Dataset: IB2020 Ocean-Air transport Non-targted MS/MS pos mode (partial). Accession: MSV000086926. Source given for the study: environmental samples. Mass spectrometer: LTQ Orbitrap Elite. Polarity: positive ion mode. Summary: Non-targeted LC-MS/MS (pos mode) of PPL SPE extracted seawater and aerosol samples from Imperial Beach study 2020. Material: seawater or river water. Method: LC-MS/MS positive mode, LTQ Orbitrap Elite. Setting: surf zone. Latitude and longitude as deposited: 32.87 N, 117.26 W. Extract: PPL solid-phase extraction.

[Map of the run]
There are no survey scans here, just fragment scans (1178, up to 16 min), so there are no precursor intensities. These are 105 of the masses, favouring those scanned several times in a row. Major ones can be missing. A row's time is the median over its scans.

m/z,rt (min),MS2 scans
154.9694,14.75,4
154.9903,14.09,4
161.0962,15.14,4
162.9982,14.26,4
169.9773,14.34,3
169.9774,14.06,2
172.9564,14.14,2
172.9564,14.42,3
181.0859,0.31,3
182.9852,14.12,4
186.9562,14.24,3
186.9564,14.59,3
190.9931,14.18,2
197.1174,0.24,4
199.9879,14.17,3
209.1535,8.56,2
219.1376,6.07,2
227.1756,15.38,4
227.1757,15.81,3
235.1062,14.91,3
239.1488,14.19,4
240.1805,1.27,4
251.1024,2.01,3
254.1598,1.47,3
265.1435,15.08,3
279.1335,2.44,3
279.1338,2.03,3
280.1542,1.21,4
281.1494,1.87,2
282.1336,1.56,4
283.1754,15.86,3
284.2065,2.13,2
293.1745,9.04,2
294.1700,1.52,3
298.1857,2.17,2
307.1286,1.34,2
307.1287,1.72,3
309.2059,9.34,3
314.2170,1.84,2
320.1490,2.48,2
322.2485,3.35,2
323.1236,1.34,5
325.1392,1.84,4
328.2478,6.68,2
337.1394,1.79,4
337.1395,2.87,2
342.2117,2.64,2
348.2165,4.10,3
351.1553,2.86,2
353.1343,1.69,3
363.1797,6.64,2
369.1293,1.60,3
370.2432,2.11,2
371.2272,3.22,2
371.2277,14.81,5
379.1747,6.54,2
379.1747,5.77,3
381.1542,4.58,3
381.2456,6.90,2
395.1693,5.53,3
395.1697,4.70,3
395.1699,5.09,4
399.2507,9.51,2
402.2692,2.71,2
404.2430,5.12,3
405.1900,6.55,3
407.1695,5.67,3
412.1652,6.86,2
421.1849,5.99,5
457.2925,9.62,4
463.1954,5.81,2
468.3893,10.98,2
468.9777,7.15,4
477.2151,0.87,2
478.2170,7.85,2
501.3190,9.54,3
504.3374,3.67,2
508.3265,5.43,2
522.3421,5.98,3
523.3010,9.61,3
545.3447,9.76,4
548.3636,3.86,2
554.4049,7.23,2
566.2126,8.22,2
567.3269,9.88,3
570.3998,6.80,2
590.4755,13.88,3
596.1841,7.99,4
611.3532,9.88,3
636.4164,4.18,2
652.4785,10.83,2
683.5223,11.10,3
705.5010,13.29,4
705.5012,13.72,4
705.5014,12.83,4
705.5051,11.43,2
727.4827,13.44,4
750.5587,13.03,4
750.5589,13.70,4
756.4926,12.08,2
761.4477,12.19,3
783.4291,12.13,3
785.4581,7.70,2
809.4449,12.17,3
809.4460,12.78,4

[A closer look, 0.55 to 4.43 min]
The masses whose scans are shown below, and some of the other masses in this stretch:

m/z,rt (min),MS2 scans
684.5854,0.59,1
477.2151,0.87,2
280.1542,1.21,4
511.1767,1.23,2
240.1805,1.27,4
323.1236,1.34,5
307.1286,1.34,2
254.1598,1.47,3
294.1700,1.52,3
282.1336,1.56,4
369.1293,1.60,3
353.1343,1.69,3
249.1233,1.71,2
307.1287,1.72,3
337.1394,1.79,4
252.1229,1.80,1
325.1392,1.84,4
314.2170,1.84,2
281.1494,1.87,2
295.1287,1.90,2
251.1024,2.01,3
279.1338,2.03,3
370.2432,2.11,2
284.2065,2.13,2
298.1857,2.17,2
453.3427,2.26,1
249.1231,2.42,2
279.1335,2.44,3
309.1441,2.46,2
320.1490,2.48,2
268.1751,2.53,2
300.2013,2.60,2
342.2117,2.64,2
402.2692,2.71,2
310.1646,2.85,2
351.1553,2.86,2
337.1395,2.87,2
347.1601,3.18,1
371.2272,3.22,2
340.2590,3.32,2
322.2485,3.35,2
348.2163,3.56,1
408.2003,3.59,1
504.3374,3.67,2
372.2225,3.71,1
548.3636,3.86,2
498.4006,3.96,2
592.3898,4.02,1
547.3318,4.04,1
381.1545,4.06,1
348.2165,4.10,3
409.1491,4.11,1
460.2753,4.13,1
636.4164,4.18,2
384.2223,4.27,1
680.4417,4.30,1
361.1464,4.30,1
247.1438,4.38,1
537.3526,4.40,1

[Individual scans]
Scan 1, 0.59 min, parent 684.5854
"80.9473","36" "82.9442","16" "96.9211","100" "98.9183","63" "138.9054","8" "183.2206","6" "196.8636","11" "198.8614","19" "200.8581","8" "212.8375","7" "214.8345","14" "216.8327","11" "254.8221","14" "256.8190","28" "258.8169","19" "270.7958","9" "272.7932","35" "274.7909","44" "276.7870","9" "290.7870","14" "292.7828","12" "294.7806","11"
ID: Reads as inorganic or metal-containing ion.

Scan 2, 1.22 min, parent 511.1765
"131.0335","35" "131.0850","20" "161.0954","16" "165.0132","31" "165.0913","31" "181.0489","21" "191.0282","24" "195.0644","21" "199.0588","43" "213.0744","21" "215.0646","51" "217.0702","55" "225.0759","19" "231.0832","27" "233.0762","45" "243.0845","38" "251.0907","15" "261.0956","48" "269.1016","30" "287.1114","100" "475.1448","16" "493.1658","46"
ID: Precursor ion composition C19H22F3N10O4+; no structure assigned.

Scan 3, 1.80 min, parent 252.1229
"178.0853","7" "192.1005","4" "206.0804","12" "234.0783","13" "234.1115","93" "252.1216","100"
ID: Ion C13H18NO4+, likely [M+H]+ of C13H17NO4; structure open.

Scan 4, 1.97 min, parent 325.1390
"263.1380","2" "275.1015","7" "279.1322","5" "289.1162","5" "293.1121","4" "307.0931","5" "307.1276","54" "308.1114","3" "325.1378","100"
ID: Ion C15H21N2O6+, likely [M+H]+ of C15H20N2O6; structure open.

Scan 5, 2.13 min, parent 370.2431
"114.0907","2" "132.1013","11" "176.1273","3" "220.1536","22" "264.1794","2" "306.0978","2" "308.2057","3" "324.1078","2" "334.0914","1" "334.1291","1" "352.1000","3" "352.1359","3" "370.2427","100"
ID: Ion C16H36NO8+, likely [M+H]+ of C16H35NO8; structure open.

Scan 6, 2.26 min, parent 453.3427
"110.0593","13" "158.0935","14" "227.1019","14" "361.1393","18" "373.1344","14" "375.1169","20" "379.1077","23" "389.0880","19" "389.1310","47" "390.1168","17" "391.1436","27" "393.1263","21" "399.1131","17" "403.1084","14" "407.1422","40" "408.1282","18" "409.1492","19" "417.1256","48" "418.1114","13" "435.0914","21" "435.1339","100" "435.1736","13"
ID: Ion formula probably C24H45N4O4+. A better scan would help confirm this.

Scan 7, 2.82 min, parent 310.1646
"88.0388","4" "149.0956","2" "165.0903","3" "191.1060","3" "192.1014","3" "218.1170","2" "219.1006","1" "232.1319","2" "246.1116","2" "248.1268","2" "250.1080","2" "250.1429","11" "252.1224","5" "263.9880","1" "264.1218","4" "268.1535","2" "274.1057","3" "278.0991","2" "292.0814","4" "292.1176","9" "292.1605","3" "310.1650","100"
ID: Composition C16H24NO5+; not identified further.

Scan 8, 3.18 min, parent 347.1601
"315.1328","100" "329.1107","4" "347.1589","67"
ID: Composition C18H23N2O5+; not identified further.

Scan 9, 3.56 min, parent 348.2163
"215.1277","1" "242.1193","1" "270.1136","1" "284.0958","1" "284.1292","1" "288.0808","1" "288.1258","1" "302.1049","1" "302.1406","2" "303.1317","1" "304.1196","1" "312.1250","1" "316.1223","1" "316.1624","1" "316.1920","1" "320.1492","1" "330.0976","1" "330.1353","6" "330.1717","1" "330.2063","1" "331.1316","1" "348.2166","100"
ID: Ion formula probably C20H30NO4+.

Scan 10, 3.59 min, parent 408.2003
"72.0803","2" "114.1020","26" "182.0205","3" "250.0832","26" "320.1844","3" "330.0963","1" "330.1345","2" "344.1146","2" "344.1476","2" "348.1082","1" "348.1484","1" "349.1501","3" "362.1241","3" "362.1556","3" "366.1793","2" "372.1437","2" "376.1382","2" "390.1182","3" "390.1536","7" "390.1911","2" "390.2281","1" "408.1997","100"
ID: Fragments with one fitting formula: 114.1020 C5H12N3+, 72.0803 C4H10N+. No formula scored well. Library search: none.

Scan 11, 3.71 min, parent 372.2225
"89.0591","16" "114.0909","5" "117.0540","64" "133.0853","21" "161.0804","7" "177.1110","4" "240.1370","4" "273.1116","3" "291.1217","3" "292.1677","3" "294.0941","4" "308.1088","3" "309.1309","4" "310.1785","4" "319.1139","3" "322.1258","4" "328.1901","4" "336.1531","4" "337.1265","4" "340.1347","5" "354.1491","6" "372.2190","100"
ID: Ion C15H34NO9+, likely [M+NH4]+ of C15H30O9; structure open.
Structure candidates for C15H30O9 [M+NH4]+, most likely first: COC(=O)COCCOCCOCCOCCOCCOCCO (23%) | O=C(O)CCOCCOCCOCCOCCOCCOCCO (16%) | something else (61%)

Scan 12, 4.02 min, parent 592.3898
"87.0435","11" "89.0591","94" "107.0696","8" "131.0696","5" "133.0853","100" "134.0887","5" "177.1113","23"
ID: Ion C26H58NO13+, likely [M+NH4]+ of C26H54O13; structure open. Likely class: Organooxygen compounds.
Structure candidates for C26H54O13 [M+NH4]+, most likely first: CCOCCOCCOCCOCCOCCOCCOCCOCCOCCOCCOCCOCCO (43%) | OCCOCCOCCOCCOCCOCCCCOCCOCCOCCOCCOCCOCCO (5%) | something else (52%)

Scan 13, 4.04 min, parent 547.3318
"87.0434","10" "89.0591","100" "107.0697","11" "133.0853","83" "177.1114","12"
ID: Likely dodecaethylene glycol, OCCOCCOCCOCCOCCOCCOCCOCCOCCOCCOCCOCCO (C24H50O13, [M+H]+). Likely class: Organooxygen compounds.
Structure candidates for C24H50O13 [M+H]+, most likely first: dodecaethylene glycol, OCCOCCOCCOCCOCCOCCOCCOCCOCCOCCOCCOCCO (84%) | something else (16%)

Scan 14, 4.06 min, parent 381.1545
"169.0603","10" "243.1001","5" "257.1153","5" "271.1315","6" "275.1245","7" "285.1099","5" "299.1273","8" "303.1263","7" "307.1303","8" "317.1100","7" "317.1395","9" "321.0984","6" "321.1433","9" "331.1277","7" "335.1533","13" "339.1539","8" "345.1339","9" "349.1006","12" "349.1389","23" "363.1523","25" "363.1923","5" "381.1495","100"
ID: Fragments with one fitting formula: 169.0603 C7H9N2O3+. No formula scored well. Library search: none.

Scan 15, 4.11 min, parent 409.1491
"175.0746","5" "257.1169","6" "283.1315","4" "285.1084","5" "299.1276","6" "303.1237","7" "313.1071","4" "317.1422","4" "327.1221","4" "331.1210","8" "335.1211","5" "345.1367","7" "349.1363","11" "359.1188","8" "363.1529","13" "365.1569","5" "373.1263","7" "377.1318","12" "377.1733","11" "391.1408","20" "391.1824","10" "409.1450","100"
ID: Neutral losses: 2 H2O to 373.1263, CO2 to 365.1569. Ion C20H25O9+, likely [M+H]+ of C20H24O9; structure open.

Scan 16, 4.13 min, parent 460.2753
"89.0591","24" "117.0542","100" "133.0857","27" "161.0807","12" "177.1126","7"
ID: Likely COC(=O)COCCOCCOCCOCCOCCOCCOCCOCCO (C19H38O11, [M+NH4]+). Likely class: Carboxylic acids and derivatives.
Structure candidates for C19H38O11 [M+NH4]+, most likely first: COC(=O)COCCOCCOCCOCCOCCOCCOCCOCCO (72%) | O=C(O)CCOCCOCCOCCOCCOCCOCCOCCOCCO (5%) | something else (23%)

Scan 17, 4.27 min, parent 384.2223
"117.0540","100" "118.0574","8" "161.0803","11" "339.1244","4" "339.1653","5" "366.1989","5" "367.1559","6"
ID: Fragments with one fitting formula: 161.0803 C7H13O4+, 117.0540 C5H9O3+. Formula candidates: C16H34NO9+, score 0.15. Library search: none.

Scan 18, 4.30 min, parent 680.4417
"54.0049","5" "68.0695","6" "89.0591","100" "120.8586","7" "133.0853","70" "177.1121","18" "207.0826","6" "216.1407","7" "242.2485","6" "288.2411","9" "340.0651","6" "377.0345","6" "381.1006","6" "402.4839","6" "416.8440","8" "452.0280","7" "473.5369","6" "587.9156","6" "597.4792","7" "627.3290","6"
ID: Fragments with one fitting formula: 133.0853 C6H13O3+, 89.0591 C4H9O2+. Possible markers: 133.0853 (polyethylene glycol unit), 89.0591 (polyethylene glycol unit). No formula scored well. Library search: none.

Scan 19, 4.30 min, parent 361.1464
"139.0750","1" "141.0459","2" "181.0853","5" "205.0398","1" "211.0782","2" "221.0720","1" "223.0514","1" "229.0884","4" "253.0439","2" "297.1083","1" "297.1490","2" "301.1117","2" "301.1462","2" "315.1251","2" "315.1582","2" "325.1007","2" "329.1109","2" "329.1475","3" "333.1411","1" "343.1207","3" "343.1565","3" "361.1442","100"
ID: Reads as calcium adduct ion (CaC14H29N2O4S+).

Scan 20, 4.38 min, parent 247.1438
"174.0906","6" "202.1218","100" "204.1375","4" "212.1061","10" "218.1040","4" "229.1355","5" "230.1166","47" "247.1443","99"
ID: Assigned ions: 230.1166 C14H16NO2+, 212.1061 C14H14NO+, 202.1218 C13H16NO+. Composition C14H19N2O2+; not identified further.

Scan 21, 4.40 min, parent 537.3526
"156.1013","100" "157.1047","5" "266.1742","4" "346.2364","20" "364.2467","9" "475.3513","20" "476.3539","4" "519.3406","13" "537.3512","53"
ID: Fragments: 519.3406 C29H47N2O6+, 475.3513 C28H47N2O4+, 364.2467 C21H34NO4+, 346.2364 C21H32NO3+, 266.1742 C15H24NO3+, 156.1013 C8H14NO2+. Ion formula probably C29H49N2O7+.

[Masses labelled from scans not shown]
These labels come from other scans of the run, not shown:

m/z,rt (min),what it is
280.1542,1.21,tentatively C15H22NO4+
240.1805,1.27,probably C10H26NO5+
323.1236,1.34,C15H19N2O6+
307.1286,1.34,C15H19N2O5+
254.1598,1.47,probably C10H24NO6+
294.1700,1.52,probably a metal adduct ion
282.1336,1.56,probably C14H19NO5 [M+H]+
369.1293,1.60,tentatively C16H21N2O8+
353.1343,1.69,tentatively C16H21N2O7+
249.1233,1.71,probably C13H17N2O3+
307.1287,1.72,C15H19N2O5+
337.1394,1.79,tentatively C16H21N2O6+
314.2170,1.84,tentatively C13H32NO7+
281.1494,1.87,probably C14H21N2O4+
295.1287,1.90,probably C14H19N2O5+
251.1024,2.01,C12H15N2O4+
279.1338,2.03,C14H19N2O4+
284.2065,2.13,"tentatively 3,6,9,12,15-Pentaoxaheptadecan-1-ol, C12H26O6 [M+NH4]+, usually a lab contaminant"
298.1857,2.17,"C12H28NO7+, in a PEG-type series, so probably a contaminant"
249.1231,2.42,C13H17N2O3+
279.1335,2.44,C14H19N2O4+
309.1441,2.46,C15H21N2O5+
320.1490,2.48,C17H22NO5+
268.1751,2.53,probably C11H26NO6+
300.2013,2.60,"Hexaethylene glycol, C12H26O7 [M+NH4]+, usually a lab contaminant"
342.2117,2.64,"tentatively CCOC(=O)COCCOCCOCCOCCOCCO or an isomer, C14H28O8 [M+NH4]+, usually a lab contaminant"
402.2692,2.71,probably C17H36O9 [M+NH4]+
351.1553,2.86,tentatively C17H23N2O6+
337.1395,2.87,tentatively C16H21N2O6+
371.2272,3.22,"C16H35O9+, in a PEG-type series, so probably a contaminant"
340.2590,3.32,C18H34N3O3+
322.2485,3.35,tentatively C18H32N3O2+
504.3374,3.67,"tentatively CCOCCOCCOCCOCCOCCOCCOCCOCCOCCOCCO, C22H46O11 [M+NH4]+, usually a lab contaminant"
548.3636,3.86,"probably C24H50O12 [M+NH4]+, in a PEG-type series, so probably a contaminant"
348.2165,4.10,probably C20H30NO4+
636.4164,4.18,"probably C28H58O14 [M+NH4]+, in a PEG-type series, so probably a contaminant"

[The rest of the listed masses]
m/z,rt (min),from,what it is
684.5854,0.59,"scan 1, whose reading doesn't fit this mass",unlabelled
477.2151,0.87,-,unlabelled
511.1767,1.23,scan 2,C19H22F3N10O4+
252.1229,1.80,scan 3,probably C13H17NO4 [M+H]+
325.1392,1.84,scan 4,probably C15H20N2O6 [M+H]+
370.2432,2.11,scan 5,"probably C16H35NO8 [M+H]+, in a PEG-type series, so probably a contaminant"
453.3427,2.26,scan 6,tentatively C24H45N4O4+
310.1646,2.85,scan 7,C16H24NO5+
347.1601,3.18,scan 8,C18H23N2O5+
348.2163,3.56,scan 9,tentatively C20H30NO4+
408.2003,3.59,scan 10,unlabelled
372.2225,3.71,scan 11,"probably C15H30O9 [M+NH4]+, in a PEG-type series, so probably a contaminant"
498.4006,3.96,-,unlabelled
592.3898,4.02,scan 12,"probably C26H54O13 [M+NH4]+, in a PEG-type series, so probably a contaminant"
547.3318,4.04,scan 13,"likely dodecaethylene glycol, C24H50O13 [M+H]+, usually a lab contaminant"
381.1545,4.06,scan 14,unlabelled
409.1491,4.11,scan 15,probably C20H24O9 [M+H]+
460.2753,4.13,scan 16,"likely COC(=O)COCCOCCOCCOCCOCCOCCOCCOCCO, C19H38O11 [M+NH4]+, usually a lab contaminant"
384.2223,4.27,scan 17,unlabelled
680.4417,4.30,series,"likely a PEG-type polymer or detergent, one of a series 44.026 Da apart in neutral mass"
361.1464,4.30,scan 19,probably a calcium adduct ion
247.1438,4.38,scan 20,C14H19N2O2+
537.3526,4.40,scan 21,tentatively C29H49N2O7+